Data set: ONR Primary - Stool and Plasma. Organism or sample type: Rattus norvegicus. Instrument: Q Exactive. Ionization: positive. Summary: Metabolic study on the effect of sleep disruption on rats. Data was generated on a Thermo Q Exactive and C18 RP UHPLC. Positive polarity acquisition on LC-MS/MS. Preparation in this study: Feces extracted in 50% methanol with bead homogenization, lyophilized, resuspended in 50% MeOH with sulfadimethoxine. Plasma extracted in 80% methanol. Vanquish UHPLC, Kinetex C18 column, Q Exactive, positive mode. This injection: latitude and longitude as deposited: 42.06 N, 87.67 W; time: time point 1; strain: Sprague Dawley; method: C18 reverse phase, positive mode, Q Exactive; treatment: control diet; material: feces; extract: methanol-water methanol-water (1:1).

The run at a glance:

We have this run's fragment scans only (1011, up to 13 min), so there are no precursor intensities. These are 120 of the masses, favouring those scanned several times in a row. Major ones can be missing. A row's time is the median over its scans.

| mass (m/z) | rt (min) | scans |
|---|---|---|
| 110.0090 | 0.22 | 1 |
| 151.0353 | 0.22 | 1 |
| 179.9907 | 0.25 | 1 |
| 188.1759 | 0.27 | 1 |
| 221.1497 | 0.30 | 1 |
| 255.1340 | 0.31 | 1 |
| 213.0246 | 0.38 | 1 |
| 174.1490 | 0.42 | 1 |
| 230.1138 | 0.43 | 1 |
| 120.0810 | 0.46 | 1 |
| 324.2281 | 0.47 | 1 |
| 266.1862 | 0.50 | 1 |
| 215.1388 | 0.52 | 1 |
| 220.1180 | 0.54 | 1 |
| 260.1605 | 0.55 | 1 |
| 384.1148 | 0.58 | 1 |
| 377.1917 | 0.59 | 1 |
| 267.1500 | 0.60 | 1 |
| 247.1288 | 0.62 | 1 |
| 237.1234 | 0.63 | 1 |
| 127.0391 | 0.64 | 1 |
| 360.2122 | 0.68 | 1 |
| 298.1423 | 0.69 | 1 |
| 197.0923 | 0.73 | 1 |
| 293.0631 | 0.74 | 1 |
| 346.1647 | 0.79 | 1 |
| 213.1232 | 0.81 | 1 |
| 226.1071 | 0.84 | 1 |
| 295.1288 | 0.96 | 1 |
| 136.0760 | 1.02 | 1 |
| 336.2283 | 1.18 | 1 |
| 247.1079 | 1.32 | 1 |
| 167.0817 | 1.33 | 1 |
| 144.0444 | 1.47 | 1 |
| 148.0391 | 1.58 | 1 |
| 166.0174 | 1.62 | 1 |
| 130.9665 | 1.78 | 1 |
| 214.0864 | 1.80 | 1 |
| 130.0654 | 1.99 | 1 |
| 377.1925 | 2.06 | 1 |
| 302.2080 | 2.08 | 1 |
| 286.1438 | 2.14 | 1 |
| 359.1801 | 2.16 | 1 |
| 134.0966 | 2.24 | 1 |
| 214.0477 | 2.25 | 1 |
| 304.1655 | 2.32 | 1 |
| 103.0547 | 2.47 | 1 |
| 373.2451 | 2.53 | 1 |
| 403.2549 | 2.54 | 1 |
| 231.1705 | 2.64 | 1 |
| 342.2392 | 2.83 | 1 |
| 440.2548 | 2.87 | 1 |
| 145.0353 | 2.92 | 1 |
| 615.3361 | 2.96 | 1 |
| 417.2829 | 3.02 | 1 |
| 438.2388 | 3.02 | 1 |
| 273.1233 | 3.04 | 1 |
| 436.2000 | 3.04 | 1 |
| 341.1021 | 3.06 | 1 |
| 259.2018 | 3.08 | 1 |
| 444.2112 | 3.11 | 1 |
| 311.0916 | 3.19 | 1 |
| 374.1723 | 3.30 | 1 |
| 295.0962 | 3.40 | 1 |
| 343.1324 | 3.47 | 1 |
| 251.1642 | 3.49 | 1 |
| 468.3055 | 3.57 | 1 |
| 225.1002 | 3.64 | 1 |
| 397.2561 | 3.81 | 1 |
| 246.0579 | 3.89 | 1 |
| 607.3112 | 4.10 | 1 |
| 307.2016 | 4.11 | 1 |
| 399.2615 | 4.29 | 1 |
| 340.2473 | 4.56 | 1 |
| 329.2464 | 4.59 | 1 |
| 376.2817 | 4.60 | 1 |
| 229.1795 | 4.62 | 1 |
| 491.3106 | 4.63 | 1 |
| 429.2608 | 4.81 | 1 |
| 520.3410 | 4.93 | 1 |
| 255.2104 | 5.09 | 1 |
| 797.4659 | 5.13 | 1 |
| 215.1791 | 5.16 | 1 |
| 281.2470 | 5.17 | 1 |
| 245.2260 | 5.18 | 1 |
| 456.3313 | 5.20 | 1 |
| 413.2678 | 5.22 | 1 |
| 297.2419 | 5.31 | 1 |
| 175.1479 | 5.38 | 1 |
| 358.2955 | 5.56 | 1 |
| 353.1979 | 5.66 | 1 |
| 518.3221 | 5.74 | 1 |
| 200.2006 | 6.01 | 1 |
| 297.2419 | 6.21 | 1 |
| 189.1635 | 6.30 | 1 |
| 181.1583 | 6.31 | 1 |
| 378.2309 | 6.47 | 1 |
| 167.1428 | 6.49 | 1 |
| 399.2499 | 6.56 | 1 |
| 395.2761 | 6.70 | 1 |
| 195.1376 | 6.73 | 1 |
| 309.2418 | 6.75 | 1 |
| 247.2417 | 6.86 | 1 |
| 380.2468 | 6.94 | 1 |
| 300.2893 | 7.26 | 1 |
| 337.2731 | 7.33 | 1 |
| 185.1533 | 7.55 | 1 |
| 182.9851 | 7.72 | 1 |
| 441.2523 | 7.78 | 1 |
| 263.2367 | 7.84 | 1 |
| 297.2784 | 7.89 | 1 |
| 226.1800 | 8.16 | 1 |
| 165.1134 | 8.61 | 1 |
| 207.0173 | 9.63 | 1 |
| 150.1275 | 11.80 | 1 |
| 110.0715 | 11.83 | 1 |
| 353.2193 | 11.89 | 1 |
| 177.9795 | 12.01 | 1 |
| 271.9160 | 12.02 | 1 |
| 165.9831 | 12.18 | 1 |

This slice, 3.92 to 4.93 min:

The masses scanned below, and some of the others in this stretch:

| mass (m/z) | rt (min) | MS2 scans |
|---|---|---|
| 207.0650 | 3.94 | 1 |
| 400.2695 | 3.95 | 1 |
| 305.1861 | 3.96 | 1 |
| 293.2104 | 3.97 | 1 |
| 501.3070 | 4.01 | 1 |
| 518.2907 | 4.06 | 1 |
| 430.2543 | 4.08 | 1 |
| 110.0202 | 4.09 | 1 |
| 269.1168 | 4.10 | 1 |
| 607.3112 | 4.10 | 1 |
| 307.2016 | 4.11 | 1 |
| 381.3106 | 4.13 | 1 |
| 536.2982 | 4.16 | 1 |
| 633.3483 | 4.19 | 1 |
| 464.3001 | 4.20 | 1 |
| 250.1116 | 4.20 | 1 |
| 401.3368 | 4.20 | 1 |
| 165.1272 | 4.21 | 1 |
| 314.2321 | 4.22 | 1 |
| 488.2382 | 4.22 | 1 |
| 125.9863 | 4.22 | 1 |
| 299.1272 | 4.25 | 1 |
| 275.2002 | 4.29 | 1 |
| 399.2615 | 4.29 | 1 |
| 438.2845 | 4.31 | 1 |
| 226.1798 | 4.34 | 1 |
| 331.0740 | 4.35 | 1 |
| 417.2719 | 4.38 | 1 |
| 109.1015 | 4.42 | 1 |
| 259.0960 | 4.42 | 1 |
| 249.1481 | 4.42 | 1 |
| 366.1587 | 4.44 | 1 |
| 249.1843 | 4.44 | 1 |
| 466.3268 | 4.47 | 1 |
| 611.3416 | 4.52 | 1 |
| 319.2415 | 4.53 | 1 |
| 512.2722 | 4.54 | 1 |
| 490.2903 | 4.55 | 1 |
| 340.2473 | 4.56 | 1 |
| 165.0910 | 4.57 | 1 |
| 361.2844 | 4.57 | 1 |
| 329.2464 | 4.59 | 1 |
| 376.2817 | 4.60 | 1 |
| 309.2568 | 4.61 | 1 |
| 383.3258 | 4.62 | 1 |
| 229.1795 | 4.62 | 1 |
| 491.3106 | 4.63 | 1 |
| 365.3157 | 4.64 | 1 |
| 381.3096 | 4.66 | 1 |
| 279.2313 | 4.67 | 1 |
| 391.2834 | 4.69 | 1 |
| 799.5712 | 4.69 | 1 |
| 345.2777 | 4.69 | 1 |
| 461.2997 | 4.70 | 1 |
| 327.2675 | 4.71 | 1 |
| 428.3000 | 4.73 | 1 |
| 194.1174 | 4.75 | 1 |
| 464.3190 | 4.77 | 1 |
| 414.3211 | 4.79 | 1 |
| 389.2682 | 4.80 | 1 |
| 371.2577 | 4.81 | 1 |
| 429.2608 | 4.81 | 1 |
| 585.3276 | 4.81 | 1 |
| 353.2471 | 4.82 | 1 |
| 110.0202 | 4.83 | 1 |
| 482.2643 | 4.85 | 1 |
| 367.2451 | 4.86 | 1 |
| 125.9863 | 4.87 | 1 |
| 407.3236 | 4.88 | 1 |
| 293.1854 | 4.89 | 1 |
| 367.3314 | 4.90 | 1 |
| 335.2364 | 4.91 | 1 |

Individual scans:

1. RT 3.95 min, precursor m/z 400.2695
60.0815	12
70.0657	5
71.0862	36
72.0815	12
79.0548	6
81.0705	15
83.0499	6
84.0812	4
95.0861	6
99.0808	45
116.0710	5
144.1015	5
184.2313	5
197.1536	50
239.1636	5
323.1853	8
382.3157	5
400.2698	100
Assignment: Ion formula probably C21H38NO6+.
Annotated peaks:
- 60.0815 C3H10N+
- 70.0657 C4H8N+
- 71.0862 C5H11+
- 72.0815 C4H10N+
- 79.0548 C6H7+
- 81.0705 C6H9+
- 83.0499 C5H7O+
- 84.0812 C5H10N+
- 95.0861 C7H11+
- 99.0808 C6H11O+
- 116.0710 C5H10NO2+
- 144.1015 C7H14NO2+
- 197.1536 C12H21O2+
- 239.1636 C14H23O3+ (loss of C7H15NO3)
- 323.1853 C18H27O5+
- 400.2698 C21H38NO6+ (precursor)

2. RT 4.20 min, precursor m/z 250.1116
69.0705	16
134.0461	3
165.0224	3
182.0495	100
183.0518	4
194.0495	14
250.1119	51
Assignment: Tentatively N-(3-methylbut-2-enyl)-2-methylsulfanyl-7H-purin-6-amine, CSc1nc(NCC=C(C)C)c2[nH]cnc2n1 (C11H15N5S, [M+H]+).
Candidates for C11H15N5S [M+H]+, with the chance of each:
- N-(3-methylbut-2-enyl)-2-methylsulfanyl-7H-purin-6-amine, CSc1nc(NCC=C(C)C)c2[nH]cnc2n1: 62%
- other: 38%
Annotated peaks:
- 69.0705 C5H9+ (loss of C6H7N5S)
- 182.0495 C6H8N5S+ (loss of C5H8)
- 194.0495 C7H8N5S+ (loss of C4H8)
- 250.1119 C11H16N5S+ (precursor)

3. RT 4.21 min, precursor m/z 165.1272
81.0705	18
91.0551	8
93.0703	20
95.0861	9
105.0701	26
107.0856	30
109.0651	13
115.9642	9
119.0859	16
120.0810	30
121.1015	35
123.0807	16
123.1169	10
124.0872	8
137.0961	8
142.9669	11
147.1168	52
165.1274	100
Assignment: Losses from the precursor: H2O to 147.1168, C3H6 to 123.0807, C2H6O to 119.0859, C4H8 to 109.0651. Candidate ion formulas, none certain: C11H17O+ 0.96. Under C11H17O+: assigned product ions: 147.1168 C11H15+, 137.0961 C9H13O+, 123.1169 C9H15+, 123.0807 C8H11O+, 121.1015 C9H13+, 119.0859 C9H11+, 109.0651 C7H9O+, 107.0856 C8H11+, 105.0701 C8H9+, 95.0861 C7H11+, 93.0703 C7H9+, 91.0551 C7H7+, 81.0705 C6H9+.

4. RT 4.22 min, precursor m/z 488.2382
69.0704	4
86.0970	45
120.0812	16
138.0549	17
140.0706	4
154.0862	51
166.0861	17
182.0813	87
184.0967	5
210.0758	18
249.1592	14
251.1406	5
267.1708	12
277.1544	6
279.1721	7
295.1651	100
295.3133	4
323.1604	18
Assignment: Fragments with one fitting formula: 120.0812 C8H10N+, 86.0970 C5H12N+. Commonly read as 120.0812 (phenylalanine immonium), 86.0970 (leucine or isoleucine immonium), though other structures fit. Candidate ion formulas, none certain: C25H34N3O7+ 0.24.

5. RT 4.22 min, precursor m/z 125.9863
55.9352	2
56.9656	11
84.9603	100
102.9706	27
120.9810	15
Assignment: Probably not a sample metabolite as such: calcium adduct ion, CaC3H4NO2+.

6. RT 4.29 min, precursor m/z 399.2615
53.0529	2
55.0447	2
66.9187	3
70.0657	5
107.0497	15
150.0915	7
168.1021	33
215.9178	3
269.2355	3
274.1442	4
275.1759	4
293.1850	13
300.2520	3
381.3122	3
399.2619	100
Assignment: Ion C22H36N2NaO3+, likely [M+Na]+ of C22H36N2O3; structure open. This ion alone may not settle the call.
Annotated peaks:
- 70.0657 C4H8N+
- 107.0497 C7H7O+
- 150.0915 C9H12NO+
- 168.1021 C9H14NO2+
- 274.1442 C16H20NO3+
- 275.1759 C16H23N2O2+ (loss of C6H13NaO)
- 293.1850 C14H26N2NaO3+ (loss of C8H10)
- 399.2619 C22H36N2NaO3+ (precursor)

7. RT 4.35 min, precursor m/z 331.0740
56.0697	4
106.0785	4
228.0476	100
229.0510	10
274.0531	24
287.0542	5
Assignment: Ion formula probably C16H15N2O4S+.
Candidates for C16H14N2O4S [M+H]+, with the chance of each:
- CC(C(=O)NCC(=O)O)c1ccc2oc(-c3cccs3)nc2c1 (in silico): 12%
- other: 88%
Annotated peaks:
- 228.0476 C13H10NOS+ (loss of C3H5NO3)
- 274.0531 C14H12NO3S+ (loss of C2H3NO)

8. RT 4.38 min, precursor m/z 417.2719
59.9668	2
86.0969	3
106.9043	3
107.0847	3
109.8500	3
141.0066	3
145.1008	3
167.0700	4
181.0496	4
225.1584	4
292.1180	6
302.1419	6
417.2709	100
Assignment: The ion is C22H38N2NaO4+. This ion alone may not settle the call.

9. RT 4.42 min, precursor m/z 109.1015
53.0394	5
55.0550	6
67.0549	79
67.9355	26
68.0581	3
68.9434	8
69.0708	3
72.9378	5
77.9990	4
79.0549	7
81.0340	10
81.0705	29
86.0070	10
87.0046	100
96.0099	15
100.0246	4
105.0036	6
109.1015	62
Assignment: The ion is C8H13+.

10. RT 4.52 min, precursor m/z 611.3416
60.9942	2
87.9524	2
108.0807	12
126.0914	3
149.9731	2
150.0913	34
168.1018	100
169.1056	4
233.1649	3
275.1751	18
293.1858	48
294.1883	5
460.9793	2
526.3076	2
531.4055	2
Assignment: Ion formula probably C33H47N4O7+. This scan alone may not settle the call.
Annotated peaks:
- 108.0807 C7H10N+
- 150.0913 C9H12NO+
- 168.1018 C9H14NO2+
- 275.1751 C16H23N2O2+
- 293.1858 C16H25N2O3+

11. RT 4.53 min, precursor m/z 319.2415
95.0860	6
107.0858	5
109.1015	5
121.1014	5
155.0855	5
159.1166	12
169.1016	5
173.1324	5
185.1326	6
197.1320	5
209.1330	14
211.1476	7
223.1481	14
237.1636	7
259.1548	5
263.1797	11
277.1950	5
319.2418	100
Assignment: Ion formula probably C24H31+. This ion alone may not settle the call.
Annotated peaks:
- 95.0860 C7H11+
- 107.0858 C8H11+
- 109.1015 C8H13+
- 121.1014 C9H13+ (loss of C15H18)
- 155.0855 C12H11+ (loss of C12H20)
- 159.1166 C12H15+ (loss of C12H16)
- 169.1016 C13H13+ (loss of C11H18)
- 173.1324 C13H17+ (loss of C11H14)
- 185.1326 C14H17+ (loss of C10H14)
- 197.1320 C15H17+ (loss of C9H14)
- 209.1330 C16H17+ (loss of C8H14)
- 211.1476 C16H19+ (loss of C8H12)
- 223.1481 C17H19+ (loss of C7H12)
- 237.1636 C18H21+ (loss of C6H10)
- 263.1797 C20H23+ (loss of C4H8)
- 277.1950 C21H25+ (loss of C3H6)
- 319.2418 C24H31+ (precursor)

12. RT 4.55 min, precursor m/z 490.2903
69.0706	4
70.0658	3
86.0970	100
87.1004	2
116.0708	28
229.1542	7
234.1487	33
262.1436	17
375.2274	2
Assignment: Ion formula probably C26H40N3O6+. Class: Carboxylic acids and derivatives.
Annotated peaks:
- 86.0970 C5H12N+
- 116.0708 C5H10NO2+
- 229.1542 C11H21N2O3+
- 234.1487 C14H20NO2+
- 262.1436 C15H20NO3+

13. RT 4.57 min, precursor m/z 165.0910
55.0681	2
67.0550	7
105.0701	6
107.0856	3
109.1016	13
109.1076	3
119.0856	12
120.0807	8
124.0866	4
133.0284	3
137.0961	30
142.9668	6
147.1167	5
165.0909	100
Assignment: Losses from the precursor: CO to 137.0961, CH2O2 to 119.0856, C2H4O2 to 105.0701. Candidate ion formulas, none certain: C10H13O2+ 0.89. Under C10H13O2+: fragments: 137.0961 C9H13O+, 119.0856 C9H11+, 109.1016 C8H13+, 107.0856 C8H11+, 105.0701 C8H9+, 67.0550 C5H7+.

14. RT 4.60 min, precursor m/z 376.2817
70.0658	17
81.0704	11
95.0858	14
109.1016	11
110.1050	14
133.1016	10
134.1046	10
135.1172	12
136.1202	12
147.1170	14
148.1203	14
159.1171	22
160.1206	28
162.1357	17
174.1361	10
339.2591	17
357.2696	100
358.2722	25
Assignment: Ion formula probably C23H38NO3+.

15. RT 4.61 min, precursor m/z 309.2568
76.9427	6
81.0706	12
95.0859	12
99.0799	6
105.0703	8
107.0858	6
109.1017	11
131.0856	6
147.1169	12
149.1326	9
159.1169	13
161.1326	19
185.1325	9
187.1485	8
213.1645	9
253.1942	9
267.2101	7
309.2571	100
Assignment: Ion formula probably C23H33+.
Annotated peaks:
- 81.0706 C6H9+
- 95.0859 C7H11+
- 105.0703 C8H9+
- 107.0858 C8H11+
- 109.1017 C8H13+
- 131.0856 C10H11+ (loss of C13H22)
- 147.1169 C11H15+ (loss of C12H18)
- 149.1326 C11H17+ (loss of C12H16)
- 159.1169 C12H15+ (loss of C11H18)
- 161.1326 C12H17+ (loss of C11H16)
- 185.1325 C14H17+ (loss of C9H16)
- 187.1485 C14H19+ (loss of C9H14)
- 213.1645 C16H21+ (loss of C7H12)
- 267.2101 C20H27+ (loss of C3H6)
- 309.2571 C23H33+ (precursor)

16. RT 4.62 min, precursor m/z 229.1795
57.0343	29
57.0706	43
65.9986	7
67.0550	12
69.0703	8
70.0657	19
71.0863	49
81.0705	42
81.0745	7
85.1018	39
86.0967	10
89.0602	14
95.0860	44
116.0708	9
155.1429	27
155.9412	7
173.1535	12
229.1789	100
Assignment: Fragments with one fitting formula: 95.0860 C7H11+, 89.0602 C4H9O2+, 85.1018 C6H13+, 81.0705 C6H9+, 71.0863 C5H11+, 69.0703 C5H9+, 67.0550 C5H7+, 57.0706 C4H9+, 57.0343 C3H5O+. Commonly read as 89.0602 (polyethylene glycol unit), though other structures fit.

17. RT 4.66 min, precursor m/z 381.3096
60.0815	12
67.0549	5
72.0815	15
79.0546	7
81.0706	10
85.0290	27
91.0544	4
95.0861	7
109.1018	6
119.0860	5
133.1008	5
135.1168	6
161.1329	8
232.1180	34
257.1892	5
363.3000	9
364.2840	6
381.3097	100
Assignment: The ion is C22H41N2O3+.
Annotated peaks:
- 60.0815 C3H10N+
- 67.0549 C5H7+
- 72.0815 C4H10N+
- 79.0546 C6H7+
- 81.0706 C6H9+
- 85.0290 C4H5O2+
- 91.0544 C7H7+
- 95.0861 C7H11+
- 109.1018 C8H13+
- 119.0860 C9H11+
- 133.1008 C10H13+
- 135.1168 C10H15+
- 161.1329 C12H17+
- 363.3000 C22H39N2O2+ (loss of H2O)
- 364.2840 C22H38NO3+ (loss of NH3)
- 381.3097 C22H41N2O3+ (precursor)

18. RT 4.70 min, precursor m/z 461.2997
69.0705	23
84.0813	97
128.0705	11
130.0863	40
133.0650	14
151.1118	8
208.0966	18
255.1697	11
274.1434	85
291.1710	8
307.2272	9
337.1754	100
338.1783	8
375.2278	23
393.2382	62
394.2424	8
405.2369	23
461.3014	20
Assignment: Ion C26H41N2O5+, likely [M+H]+ of C26H40N2O5; structure open.
Annotated peaks:
- 69.0705 C5H9+
- 84.0813 C5H10N+
- 128.0705 C6H10NO2+
- 130.0863 C6H12NO2+
- 133.0650 C9H9O+
- 151.1118 C10H15O+
- 208.0966 C11H14NO3+
- 255.1697 C13H23N2O3+
- 274.1434 C16H20NO3+ (loss of C10H21NO2)
- 291.1710 C16H23N2O3+ (loss of C10H18O2)
- 307.2272 C19H31O3+ (loss of C7H10N2O2)
- 337.1754 C17H25N2O5+ (loss of C9H16)
- 375.2278 C21H31N2O4+ (loss of C5H10O)
- 393.2382 C21H33N2O5+ (loss of C5H8)
- 461.3014 C26H41N2O5+ (precursor)

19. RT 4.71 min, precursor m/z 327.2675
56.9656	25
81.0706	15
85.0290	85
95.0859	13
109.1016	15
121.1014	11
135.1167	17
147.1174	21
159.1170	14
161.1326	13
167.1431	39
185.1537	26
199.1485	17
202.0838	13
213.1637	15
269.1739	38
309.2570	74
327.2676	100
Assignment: Ion formula probably C23H35O+.
Candidates, with the chance of each:
- C=C1C(=CC=C2CCCC3(C)C2CCC3C(C)C=O)CCCC1C as [M+H]+: 13%
- C=C1CCC(C)CC1=CC=C1CCCC2(C)C1CCC2C(C)C=O as [M+H]+: 11%
- Becocalcidiol, C=C1C(O)CC(=CC=C2CCCC3(C)C2CCC3C(C)CC)CC1O as [M+H-H2O]+: 7%
- other: 69%
Annotated peaks:
- 81.0706 C6H9+
- 95.0859 C7H11+
- 109.1016 C8H13+
- 121.1014 C9H13+
- 135.1167 C10H15+ (loss of C13H20O)
- 147.1174 C11H15+ (loss of C12H20O)
- 159.1170 C12H15+ (loss of C11H20O)
- 161.1326 C12H17+ (loss of C11H18O)
- 167.1431 C11H19O+ (loss of C12H16)
- 199.1485 C15H19+ (loss of C8H16O)
- 213.1637 C16H21+ (loss of C7H14O)
- 309.2570 C23H33+ (loss of H2O)
- 327.2676 C23H35O+ (precursor)

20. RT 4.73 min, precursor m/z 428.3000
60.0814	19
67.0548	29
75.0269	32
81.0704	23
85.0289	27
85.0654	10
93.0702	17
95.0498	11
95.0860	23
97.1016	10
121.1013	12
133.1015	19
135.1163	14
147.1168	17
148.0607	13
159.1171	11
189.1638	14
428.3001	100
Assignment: acylcarnitine; CAR 16:2;O2; C23H41NO6; [M+H]+. The places of the oxygens and of any double bond are not determined.
Annotated peaks:
- 60.0814 C3H10N+
- 67.0548 C5H7+
- 81.0704 C6H9+
- 85.0289 C4H5O2+
- 85.0654 C5H9O+
- 93.0702 C7H9+
- 95.0498 C6H7O+
- 95.0860 C7H11+
- 97.1016 C7H13+
- 121.1013 C9H13+
- 133.1015 C10H13+
- 135.1163 C10H15+
- 147.1168 C11H15+
- 148.0607 C5H10NO4+
- 159.1171 C12H15+
- 189.1638 C14H21+
- 428.3001 C23H42NO6+ (precursor)

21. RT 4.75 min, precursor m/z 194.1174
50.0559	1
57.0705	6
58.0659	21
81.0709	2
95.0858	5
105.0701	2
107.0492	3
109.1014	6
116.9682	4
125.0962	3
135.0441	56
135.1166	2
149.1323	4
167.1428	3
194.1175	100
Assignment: Ion C11H16NO2+, likely [M]+ of C11H16NO2; structure open.
Candidates for C11H16NO2 [M]+, with the chance of each:
- (4-carboxyphenyl)methyl-trimethylazanium, C[N+](C)(C)Cc1ccc(C(=O)O)cc1: 46%
- other: 54%
Annotated peaks:
- 57.0705 C4H9+ (loss of C7H7NO2)
- 58.0659 C3H8N+ (loss of C8H8O2)
- 95.0858 C7H11+ (loss of C4H5NO2)
- 107.0492 C7H7O+ (loss of C4H9NO)
- 109.1014 C8H13+ (loss of C3H3NO2)
- 125.0962 C8H13O+ (loss of C3H3NO)
- 135.0441 C8H7O2+ (loss of C3H9N)
- 194.1175 C11H16NO2+ (precursor)

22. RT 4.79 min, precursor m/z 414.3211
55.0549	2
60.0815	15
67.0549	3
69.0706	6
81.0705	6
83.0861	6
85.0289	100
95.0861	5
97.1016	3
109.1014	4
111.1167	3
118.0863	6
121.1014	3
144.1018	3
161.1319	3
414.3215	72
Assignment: [M+H]+ of CAR 16:1;O, C23H43NO5 (rule-based lipid annotation). Only the carbons, unsaturation and extra oxygens of the chain are known.
Annotated peaks:
- 60.0815 C3H10N+
- 69.0706 C5H9+
- 81.0705 C6H9+
- 83.0861 C6H11+
- 85.0289 C4H5O2+
- 95.0861 C7H11+
- 118.0863 C5H12NO2+
- 414.3215 C23H44NO5+ (precursor)

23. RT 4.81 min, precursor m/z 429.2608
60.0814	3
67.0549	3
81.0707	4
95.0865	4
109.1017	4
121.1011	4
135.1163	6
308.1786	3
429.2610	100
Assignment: Ion formula probably C24H38NaO5+.
Annotated peaks:
- 67.0549 C5H7+
- 81.0707 C6H9+
- 95.0865 C7H11+
- 109.1017 C8H13+
- 121.1011 C9H13+
- 135.1163 C10H15+
- 429.2610 C24H38NaO5+ (precursor)

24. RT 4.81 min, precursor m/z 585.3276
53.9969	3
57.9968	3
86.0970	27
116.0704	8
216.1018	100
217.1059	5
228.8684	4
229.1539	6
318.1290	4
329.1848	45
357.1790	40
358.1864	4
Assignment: Fragments with one fitting formula: 116.0704 C5H10NO2+, 86.0970 C5H12N+. Commonly read as 86.0970 (leucine or isoleucine immonium), though other structures fit.

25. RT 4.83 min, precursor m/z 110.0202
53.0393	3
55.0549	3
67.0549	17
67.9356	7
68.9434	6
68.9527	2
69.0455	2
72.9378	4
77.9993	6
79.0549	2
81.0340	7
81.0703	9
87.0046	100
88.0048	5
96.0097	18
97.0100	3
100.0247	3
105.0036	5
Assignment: Likely inorganic or metal-containing ion. This scan alone may not settle the call.

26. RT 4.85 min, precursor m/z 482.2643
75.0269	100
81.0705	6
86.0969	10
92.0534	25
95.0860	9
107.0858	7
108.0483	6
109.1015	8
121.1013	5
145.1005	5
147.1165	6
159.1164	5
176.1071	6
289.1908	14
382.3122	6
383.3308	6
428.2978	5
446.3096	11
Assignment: Fragments with one fitting formula: 159.1164 C12H15+, 147.1165 C11H15+, 121.1013 C9H13+, 109.1015 C8H13+, 107.0858 C8H11+, 95.0860 C7H11+, 86.0969 C5H12N+, 81.0705 C6H9+.

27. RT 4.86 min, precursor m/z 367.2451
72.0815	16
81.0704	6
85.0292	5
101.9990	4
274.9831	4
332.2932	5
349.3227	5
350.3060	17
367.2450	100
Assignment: Fragments with one fitting formula: 85.0292 C4H5O2+, 81.0704 C6H9+, 72.0815 C4H10N+.

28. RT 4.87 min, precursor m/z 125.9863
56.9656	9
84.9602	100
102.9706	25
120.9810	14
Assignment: Probably not a sample metabolite as such: calcium adduct ion, CaC3H4NO2+.

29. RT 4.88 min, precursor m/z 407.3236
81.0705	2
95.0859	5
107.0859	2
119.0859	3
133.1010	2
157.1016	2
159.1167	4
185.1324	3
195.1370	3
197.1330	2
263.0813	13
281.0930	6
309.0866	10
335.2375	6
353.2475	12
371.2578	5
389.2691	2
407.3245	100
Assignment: The ion is C22H44N2NaO3+. This ion alone may not settle the call.

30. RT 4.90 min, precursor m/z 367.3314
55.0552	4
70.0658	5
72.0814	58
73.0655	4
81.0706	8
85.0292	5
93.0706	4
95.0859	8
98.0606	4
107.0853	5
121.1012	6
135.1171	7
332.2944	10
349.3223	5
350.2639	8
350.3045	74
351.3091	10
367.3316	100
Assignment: Tentatively the lipid FA 18:2;O amide of putrescine (C22H42N2O2, [M+H]+).
Annotated peaks:
- 55.0552 C4H7+
- 70.0658 C4H8N+
- 72.0814 C4H10N+
- 73.0655 C4H9O+
- 81.0706 C6H9+
- 85.0292 C4H5O2+
- 93.0706 C7H9+
- 95.0859 C7H11+
- 98.0606 C5H8NO+
- 107.0853 C8H11+
- 121.1012 C9H13+
- 135.1171 C10H15+
- 332.2944 C22H38NO+ (loss of H2O + NH3)
- 349.3223 C22H41N2O+ (loss of H2O)
- 350.3045 C22H40NO2+ (loss of NH3)
- 367.3316 C22H43N2O2+ (precursor)

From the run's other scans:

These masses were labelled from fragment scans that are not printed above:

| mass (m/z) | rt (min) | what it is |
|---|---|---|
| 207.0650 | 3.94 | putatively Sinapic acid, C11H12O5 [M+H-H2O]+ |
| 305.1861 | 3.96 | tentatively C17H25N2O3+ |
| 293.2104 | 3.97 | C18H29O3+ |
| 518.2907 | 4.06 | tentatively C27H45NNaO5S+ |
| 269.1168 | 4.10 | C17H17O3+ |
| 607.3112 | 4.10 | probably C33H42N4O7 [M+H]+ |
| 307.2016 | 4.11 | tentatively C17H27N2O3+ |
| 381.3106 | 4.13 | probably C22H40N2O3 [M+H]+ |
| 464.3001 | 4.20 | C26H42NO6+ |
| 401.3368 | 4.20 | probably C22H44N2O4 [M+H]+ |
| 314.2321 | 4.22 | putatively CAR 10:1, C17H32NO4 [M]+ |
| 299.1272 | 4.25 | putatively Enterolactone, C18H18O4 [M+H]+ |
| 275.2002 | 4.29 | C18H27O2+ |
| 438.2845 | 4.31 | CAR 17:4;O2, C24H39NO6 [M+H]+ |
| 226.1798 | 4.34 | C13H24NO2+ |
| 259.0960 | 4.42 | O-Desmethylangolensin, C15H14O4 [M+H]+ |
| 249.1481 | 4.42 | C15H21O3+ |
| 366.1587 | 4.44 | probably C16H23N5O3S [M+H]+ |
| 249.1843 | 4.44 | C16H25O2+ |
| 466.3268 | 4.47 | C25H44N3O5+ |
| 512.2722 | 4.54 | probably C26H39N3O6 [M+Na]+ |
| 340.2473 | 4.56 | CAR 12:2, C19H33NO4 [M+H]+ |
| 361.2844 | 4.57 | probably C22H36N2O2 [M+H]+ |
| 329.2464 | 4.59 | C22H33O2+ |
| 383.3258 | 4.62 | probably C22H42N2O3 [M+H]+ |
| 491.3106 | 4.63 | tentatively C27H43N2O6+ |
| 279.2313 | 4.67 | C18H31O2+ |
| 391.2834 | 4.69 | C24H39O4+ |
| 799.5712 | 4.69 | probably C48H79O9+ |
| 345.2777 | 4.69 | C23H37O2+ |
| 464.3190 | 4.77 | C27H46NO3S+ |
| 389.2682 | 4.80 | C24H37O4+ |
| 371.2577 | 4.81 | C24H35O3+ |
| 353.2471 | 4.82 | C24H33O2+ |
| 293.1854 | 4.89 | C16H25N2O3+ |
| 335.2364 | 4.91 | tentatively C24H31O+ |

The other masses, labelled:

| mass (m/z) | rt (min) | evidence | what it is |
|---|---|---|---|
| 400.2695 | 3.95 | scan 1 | tentatively C21H38NO6+ |
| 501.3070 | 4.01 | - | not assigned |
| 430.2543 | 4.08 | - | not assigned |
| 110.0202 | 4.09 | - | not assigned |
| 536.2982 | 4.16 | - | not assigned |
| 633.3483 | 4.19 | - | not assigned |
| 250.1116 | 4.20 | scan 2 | tentatively N-(3-methylbut-2-enyl)-2-methylsulfanyl-7H-purin-6-amine, C11H15N5S [M+H]+ |
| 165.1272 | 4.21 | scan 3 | not assigned |
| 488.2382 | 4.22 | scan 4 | not assigned |
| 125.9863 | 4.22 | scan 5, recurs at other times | probably a calcium adduct ion (perhaps background, or a peak's tail) |
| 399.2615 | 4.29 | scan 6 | probably C22H36N2O3 [M+Na]+ |
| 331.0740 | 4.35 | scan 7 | tentatively C16H15N2O4S+ |
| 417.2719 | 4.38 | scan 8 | probably C22H38N2NaO4+ |
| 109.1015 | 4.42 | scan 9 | probably C8H13+ |
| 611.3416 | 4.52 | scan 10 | tentatively C33H47N4O7+ |
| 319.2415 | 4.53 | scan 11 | tentatively C24H31+ |
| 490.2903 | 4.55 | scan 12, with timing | probably [M+H]+ of the molecule that gives 512.2722 (C26H39N3O6) |
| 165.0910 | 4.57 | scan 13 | not assigned |
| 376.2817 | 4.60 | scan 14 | tentatively C23H38NO3+ |
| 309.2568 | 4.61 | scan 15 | tentatively C23H33+ |
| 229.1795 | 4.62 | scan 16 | not assigned |
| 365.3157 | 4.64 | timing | probably [M+H-H2O]+ of the molecule that gives 383.3258 (C22H42N2O3) |
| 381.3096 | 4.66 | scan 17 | C22H41N2O3+ |
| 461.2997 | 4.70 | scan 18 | probably C26H40N2O5 [M+H]+ |
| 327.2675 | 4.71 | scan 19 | tentatively C23H35O+ |
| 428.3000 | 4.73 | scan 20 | CAR 16:2;O2, C23H41NO6 [M+H]+ |
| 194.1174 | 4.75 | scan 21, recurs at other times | probably C11H16NO2 [M]+ (perhaps background, or a peak's tail) |
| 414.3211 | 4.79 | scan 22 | CAR 16:1;O, C23H43NO5 [M+H]+ |
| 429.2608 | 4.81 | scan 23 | tentatively C24H38NaO5+ |
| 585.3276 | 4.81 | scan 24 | not assigned |
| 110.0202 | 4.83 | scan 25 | probably an inorganic or metal-containing ion |
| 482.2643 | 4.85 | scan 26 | not assigned |
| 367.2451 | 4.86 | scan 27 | not assigned |
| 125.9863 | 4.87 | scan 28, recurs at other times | probably a calcium adduct ion (perhaps background, or a peak's tail) |
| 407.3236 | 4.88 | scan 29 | probably C22H44N2NaO3+ |
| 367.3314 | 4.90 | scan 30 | tentatively FA 18:2;O amide of putrescine, C22H42N2O2 [M+H]+ |

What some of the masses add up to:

- At 4.54 min, 2 masses probably come from one molecule, C26H39N3O6: 512.2722 [M+Na]+ and 490.2903 [M+H]+.
- At 4.62 min, 2 masses probably come from one molecule, C22H42N2O3: 383.3258 [M+H]+ and 365.3157 [M+H-H2O]+.